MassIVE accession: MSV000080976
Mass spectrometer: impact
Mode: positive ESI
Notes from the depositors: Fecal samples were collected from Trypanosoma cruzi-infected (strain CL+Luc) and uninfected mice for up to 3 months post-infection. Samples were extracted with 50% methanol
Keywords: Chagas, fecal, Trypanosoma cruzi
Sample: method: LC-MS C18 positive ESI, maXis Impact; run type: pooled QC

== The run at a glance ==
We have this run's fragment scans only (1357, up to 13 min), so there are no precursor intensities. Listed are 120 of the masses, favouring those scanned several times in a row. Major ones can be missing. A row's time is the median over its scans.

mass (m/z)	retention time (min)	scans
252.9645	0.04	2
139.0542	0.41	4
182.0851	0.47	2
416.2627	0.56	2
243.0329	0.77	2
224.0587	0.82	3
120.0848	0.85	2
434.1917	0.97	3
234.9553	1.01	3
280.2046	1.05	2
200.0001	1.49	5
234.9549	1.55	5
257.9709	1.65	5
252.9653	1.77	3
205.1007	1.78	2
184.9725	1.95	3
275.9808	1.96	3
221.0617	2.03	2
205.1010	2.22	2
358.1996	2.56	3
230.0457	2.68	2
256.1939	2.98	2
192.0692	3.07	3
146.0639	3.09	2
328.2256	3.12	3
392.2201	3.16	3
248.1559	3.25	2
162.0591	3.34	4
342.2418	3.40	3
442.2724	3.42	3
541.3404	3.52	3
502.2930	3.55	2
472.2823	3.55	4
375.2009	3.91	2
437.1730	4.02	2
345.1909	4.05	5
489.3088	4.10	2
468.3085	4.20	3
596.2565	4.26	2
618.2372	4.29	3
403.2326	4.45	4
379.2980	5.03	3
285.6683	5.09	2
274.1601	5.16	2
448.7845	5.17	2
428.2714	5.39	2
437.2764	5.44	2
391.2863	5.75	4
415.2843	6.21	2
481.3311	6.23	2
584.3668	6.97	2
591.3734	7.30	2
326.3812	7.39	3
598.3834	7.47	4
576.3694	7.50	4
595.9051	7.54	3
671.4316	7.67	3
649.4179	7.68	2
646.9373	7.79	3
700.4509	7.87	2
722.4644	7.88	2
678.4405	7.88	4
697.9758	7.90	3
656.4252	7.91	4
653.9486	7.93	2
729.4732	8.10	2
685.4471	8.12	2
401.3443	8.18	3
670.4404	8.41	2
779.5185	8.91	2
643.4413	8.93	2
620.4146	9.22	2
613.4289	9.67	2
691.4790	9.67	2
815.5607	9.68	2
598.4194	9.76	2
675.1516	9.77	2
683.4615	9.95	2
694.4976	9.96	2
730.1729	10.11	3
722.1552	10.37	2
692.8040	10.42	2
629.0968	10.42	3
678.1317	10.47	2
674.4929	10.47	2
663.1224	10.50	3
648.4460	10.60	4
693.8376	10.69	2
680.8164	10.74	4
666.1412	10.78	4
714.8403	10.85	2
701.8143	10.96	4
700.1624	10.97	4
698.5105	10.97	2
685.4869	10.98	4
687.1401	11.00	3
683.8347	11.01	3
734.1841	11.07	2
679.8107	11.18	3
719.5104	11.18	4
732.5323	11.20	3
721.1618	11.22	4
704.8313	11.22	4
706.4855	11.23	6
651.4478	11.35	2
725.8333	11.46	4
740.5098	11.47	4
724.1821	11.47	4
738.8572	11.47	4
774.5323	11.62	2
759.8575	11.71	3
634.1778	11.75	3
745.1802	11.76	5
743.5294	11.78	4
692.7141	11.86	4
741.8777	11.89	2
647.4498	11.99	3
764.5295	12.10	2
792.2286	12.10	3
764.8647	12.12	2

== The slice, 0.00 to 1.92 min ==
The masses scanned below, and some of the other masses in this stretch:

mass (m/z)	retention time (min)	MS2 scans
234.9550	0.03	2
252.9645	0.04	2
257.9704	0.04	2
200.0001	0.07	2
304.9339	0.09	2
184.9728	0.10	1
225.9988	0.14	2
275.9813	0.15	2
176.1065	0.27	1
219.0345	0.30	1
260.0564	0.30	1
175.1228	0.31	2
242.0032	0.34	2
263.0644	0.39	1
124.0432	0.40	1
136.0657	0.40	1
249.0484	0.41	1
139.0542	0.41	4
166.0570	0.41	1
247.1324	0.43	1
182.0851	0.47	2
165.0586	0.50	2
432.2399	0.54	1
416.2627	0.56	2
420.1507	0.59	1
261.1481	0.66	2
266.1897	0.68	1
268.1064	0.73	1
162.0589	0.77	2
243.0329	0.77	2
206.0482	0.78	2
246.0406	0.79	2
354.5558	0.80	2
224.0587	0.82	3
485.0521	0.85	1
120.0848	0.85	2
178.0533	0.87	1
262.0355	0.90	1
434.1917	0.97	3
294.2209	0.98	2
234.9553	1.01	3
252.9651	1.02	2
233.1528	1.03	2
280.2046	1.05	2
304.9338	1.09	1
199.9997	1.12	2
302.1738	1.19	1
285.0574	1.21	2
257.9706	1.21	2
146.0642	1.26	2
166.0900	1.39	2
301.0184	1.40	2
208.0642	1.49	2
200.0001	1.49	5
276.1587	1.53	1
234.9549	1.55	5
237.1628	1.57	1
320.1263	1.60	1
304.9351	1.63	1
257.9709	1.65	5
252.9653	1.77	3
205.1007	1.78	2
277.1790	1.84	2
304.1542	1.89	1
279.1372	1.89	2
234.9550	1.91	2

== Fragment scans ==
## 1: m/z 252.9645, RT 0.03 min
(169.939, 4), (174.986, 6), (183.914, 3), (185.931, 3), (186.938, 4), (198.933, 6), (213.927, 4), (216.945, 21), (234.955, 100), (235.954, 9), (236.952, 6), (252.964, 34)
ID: Reads as inorganic or metal-containing ion. Confidence 0.80.

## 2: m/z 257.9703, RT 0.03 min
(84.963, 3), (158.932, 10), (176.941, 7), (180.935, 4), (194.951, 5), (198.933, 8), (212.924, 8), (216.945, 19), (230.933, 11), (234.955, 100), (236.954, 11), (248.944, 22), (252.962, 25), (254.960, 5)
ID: Reads as inorganic or metal-containing ion. Confidence 0.80.

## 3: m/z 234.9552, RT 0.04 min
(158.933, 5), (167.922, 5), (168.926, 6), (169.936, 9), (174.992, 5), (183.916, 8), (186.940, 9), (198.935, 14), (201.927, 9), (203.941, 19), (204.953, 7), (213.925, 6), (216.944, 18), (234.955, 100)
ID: Reads as inorganic or metal-containing ion. Confidence 0.80.

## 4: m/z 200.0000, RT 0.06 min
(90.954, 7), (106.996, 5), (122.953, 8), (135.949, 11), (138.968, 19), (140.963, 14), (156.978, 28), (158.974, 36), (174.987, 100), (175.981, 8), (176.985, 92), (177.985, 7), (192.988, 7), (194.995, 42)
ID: Reads as inorganic or metal-containing ion. Confidence 0.80.

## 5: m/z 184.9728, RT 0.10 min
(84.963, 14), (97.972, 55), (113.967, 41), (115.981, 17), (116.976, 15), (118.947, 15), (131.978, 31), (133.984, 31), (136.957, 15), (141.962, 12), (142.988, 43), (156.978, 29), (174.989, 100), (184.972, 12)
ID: Reads as inorganic or metal-containing ion. Confidence 0.80.

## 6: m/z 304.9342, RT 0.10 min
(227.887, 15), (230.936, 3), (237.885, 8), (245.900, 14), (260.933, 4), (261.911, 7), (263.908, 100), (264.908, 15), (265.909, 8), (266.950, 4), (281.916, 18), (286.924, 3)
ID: Reads as inorganic or metal-containing ion. Confidence 0.80.

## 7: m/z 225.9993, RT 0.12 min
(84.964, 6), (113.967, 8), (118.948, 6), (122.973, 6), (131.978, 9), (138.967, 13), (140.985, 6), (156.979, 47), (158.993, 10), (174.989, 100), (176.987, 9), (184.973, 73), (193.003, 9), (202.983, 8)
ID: Reads as inorganic or metal-containing ion. Confidence 0.80.

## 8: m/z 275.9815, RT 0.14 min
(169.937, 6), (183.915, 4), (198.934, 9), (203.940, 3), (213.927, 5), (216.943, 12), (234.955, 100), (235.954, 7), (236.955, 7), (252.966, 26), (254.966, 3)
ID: Reads as inorganic or metal-containing ion. Confidence 0.80.

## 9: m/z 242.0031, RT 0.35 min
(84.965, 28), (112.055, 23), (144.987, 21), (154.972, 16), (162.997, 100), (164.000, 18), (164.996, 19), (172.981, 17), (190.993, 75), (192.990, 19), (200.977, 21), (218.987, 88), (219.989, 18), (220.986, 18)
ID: Reads as inorganic or metal-containing ion. Confidence 0.80.

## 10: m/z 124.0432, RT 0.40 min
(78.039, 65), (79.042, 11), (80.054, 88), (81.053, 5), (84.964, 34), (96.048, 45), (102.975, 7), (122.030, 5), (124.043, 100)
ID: Neutral losses: CO to 96.048, CO2 to 80.054, CH2O2 to 78.039. Formula: undetermined. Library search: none.

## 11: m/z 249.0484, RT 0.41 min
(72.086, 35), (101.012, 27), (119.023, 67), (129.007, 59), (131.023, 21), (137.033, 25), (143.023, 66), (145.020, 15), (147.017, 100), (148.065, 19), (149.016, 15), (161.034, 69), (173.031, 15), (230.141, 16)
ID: Probably not a sample metabolite as such: calcium adduct ion, CaC11H14N2Cl+. Confidence 0.58.

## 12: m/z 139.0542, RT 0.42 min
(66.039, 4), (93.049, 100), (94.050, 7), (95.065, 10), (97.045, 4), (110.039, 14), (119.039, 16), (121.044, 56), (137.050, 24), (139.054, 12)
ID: Neutral losses: H2O to 121.044, CO2 to 95.065, CH2O2 to 93.049. Candidate ion formulas, none certain: C3H11N2O2S+, score 0.64. If right, neutral C3H10N2O2S, [M+H]+. Under C3H11N2O2S+: peaks explained: 121.044 C3H9N2OS+, 93.049 C2H9N2S+. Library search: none.

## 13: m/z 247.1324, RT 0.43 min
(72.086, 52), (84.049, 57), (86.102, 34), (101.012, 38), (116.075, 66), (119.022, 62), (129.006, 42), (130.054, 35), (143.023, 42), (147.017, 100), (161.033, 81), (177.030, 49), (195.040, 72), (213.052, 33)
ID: Best ion formula, uncertain: C15H19O3+. The call may need more than this one scan. Much of the strong signal is not assigned to this ion.

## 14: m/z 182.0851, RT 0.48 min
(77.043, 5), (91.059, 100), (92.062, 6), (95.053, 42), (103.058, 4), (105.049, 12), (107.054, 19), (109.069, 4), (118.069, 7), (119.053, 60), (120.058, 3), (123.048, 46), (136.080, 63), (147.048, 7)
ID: Neutral losses: CH2O2 to 136.080, C2H5NO2 to 107.054. Candidate ion formulas, none certain: C6H16NO3S+, score 0.80. If right, neutral C6H15NO3S, [M+H]+. Under C6H16NO3S+: peaks explained: 147.048 C6H11O2S+, 136.080 C5H14NOS+, 123.048 C4H11O2S+, 119.053 C5H11OS+, 118.069 C5H12NS+, 107.054 C4H11OS+, 91.059 C4H11S+, 77.043 C3H9S+. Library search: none.

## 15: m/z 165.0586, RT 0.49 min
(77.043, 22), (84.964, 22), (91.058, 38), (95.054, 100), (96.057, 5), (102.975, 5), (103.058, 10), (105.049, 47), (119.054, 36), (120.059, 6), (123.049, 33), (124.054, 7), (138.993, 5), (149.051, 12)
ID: Reads as inorganic or metal-containing ion. A better scan would help confirm this. Confidence 0.71.

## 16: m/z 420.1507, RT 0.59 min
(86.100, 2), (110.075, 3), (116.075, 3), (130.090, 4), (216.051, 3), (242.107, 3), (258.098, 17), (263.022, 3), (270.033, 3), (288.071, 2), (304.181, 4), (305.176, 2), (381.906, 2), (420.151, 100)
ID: Best ion formula, uncertain: C15H27NNaO11+. A better scan would help confirm this.

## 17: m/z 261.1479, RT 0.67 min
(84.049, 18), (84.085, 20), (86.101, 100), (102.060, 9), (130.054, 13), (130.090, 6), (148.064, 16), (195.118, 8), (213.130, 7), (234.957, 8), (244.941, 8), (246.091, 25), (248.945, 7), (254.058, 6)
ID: Best ion formula, uncertain: C11H21N2O5+. A better scan would help confirm this. Much of the strong signal is not assigned to this ion.

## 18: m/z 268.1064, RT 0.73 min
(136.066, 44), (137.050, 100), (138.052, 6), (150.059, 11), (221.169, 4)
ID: Best ion formula, uncertain: C10H14N5O4+. A better scan would help confirm this. Much of the strong signal is not assigned to this ion.

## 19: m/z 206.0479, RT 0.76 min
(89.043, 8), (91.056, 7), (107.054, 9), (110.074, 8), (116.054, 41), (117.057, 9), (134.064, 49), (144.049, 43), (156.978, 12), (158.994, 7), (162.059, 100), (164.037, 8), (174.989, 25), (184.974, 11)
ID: Best ion formula, uncertain: C7H12NO4S+. A better scan would help confirm this. Confidence 0.57.
Annotated peaks:
89.043: C4H9S+
91.056: C7H7+
107.054: C4H11OS+ (C3HNO3 lost)
116.054: C5H10NS+ (C2H2O4 lost)
134.064: C5H12NOS+ (C2O3 lost)
144.049: C6H10NOS+ (CH2O3 lost)
162.059: C6H12NO2S+ (CO2 lost)

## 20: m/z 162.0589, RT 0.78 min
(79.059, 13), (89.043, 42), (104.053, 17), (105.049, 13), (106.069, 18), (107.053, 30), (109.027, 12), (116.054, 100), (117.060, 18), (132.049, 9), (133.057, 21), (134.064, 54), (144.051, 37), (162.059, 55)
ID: Best ion formula, uncertain: C6H12NO2S+. A better scan would help confirm this. Confidence 0.87.
Annotated peaks:
89.043: C4H9S+ (C2H3NO2 lost)
104.053: C4H10NS+ (C2H2O2 lost)
106.069: C4H12NS+ (C2O2 lost)
107.053: C4H11OS+ (C2HNO lost)
116.054: C5H10NS+ (CH2O2 lost)
132.049: C5H10NOS+ (CH2O lost)
134.064: C5H12NOS+ (CO lost)
162.059: precursor

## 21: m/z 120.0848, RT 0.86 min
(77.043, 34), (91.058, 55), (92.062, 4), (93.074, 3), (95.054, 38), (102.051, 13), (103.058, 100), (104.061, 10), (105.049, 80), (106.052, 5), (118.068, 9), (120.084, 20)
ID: Best ion formula, uncertain: C5H14NS+. The call may need more than this one scan. Confidence 0.79.
Annotated peaks:
77.043: C3H9S+ (C2H5N lost)
91.058: C4H11S+ (CH3N lost)
103.058: C5H11S+ (NH3 lost)
120.084: precursor

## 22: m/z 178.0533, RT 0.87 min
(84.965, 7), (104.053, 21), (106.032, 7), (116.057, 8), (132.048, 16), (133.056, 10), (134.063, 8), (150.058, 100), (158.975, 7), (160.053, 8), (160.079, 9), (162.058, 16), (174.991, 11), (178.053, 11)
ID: Composition C6H12NO3S+; not identified further.

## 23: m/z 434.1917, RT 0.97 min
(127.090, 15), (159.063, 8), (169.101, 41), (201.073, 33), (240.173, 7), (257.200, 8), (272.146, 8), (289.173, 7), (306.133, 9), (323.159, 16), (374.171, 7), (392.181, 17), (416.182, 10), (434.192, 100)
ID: Likely formula C17H31N5O4S2 ([M+H]+, ion C17H32N5O4S2+). Confidence 0.85.
Annotated peaks:
169.101: C13H13+
240.173: C12H22N3O2+
289.173: C12H25N4O2S+
306.133: C12H24N3O2S2+
323.159: C12H27N4O2S2+
374.171: C15H28N5O2S2+ (C2H4O2 lost)
392.181: C15H30N5O3S2+ (C2H2O lost)
416.182: C17H30N5O3S2+ (H2O lost)
434.192: precursor

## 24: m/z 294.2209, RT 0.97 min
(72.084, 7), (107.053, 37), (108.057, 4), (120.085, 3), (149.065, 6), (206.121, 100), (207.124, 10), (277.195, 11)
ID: Best ion formula, uncertain: C16H28N3O2+. A better scan would help confirm this. Much of the strong signal is not assigned to this ion.

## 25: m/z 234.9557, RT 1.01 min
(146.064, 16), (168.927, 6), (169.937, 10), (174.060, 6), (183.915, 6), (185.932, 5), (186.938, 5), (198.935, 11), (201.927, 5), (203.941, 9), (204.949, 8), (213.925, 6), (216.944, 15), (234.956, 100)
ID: Reads as inorganic or metal-containing ion. A better scan would help confirm this. Confidence 0.78.

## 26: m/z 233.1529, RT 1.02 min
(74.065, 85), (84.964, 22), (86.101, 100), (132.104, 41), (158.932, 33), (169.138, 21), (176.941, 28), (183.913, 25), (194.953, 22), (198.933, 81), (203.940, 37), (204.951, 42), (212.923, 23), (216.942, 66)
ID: Best ion formula, uncertain: C10H21N2O4+. A better scan would help confirm this. Much of the strong signal is not assigned to this ion.

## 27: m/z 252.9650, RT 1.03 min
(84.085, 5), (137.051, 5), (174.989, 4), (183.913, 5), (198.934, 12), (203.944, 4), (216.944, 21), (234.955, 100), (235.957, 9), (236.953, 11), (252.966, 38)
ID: Reads as inorganic or metal-containing ion. Confidence 0.80.

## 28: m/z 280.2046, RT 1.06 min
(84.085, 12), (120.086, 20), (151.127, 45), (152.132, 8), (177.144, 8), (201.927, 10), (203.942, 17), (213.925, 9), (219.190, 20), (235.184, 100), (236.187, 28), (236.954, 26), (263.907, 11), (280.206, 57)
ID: Neutral losses: CH3NO to 235.184. Formula: undetermined. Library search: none.

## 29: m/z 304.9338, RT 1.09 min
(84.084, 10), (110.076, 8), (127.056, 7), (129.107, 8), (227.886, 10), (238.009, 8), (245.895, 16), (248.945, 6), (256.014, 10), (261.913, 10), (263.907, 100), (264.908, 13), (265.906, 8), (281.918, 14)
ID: Reads as inorganic or metal-containing ion. Confidence 0.80.

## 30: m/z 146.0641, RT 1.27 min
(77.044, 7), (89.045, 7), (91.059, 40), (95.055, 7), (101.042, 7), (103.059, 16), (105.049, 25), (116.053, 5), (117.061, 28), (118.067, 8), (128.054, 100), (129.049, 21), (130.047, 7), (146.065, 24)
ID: Likely formula C6H11NOS ([M+H]+, ion C6H12NOS+). A better scan would help confirm this. Confidence 0.81.
Annotated peaks:
77.044: C3H9S+ (C3H3NO lost)
91.059: C4H11S+ (C2HNO lost)
101.042: C5H9S+ (CH3NO lost)
103.059: C5H11S+ (HNCO lost)
116.053: C5H10NS+ (CH2O lost)
128.054: C6H10NS+ (H2O lost)
146.065: precursor

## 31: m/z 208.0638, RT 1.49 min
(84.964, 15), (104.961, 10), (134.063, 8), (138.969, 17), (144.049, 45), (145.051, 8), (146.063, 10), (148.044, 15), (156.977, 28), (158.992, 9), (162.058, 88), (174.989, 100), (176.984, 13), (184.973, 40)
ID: Probably not a sample metabolite as such: calcium adduct ion, CaC7H15NO2Na+. Confidence 0.70.

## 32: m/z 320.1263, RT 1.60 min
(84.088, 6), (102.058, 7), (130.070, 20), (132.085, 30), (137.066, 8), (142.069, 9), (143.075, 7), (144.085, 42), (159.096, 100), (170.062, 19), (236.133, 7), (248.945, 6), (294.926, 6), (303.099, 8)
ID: Composition C15H18N3O5+; not identified further. A better scan would help confirm this.

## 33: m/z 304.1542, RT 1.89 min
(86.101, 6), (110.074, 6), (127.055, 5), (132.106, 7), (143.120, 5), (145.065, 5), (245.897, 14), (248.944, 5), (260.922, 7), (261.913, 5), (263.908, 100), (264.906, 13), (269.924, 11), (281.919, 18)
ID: Best ion formula, uncertain: C12H22N3O6+. The call may need more than this one scan. Much of the strong signal is not assigned to this ion.

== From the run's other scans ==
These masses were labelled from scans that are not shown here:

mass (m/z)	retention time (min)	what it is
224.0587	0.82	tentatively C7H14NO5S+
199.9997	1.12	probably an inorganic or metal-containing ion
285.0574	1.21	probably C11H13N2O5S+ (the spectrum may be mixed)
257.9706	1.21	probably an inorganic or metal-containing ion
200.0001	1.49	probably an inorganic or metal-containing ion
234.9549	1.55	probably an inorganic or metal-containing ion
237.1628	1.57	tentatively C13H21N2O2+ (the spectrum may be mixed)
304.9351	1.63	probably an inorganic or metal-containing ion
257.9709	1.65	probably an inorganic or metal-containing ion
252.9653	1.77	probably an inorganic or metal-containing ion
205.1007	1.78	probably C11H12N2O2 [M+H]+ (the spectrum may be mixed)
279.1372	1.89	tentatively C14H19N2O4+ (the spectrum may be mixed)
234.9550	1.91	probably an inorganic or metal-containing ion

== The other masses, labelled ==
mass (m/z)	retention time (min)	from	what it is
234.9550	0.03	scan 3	probably an inorganic or metal-containing ion
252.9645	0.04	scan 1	probably an inorganic or metal-containing ion
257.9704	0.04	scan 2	probably an inorganic or metal-containing ion
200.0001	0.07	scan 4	probably an inorganic or metal-containing ion
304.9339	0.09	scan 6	probably an inorganic or metal-containing ion
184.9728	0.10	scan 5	probably an inorganic or metal-containing ion
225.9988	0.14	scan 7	probably an inorganic or metal-containing ion
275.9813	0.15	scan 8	probably an inorganic or metal-containing ion
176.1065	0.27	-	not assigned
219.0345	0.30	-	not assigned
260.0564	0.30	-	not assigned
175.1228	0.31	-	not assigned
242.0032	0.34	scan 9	probably an inorganic or metal-containing ion
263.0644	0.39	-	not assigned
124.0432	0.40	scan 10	not assigned
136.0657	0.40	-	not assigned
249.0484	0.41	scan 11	probably a calcium adduct ion
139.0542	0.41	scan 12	not assigned
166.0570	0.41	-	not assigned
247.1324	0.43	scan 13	tentatively C15H19O3+ (the spectrum may be mixed)
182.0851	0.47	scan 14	not assigned
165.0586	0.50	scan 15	probably an inorganic or metal-containing ion
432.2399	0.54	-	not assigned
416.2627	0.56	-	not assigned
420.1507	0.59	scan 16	tentatively C15H27NNaO11+
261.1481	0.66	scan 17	tentatively C11H21N2O5+ (the spectrum may be mixed)
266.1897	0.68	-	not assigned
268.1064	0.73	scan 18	tentatively C10H14N5O4+ (the spectrum may be mixed)
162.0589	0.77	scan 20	tentatively C6H12NO2S+
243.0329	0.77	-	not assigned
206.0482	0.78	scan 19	tentatively C7H12NO4S+
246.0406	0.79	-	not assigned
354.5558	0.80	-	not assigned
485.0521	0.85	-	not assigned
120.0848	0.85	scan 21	tentatively C5H14NS+
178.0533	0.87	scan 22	probably C6H12NO3S+
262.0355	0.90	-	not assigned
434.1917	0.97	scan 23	probably C17H31N5O4S2 [M+H]+
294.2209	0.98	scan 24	tentatively C16H28N3O2+ (the spectrum may be mixed)
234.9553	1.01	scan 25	probably an inorganic or metal-containing ion
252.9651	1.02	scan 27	probably an inorganic or metal-containing ion
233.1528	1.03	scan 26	tentatively C10H21N2O4+ (the spectrum may be mixed)
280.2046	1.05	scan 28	not assigned
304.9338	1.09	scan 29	probably an inorganic or metal-containing ion
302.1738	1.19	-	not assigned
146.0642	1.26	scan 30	probably C6H11NOS [M+H]+
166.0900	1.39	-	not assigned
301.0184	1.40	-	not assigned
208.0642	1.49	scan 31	probably a calcium adduct ion
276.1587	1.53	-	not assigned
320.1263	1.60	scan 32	probably C15H18N3O5+
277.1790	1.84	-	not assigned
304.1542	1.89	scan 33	tentatively C12H22N3O6+ (the spectrum may be mixed)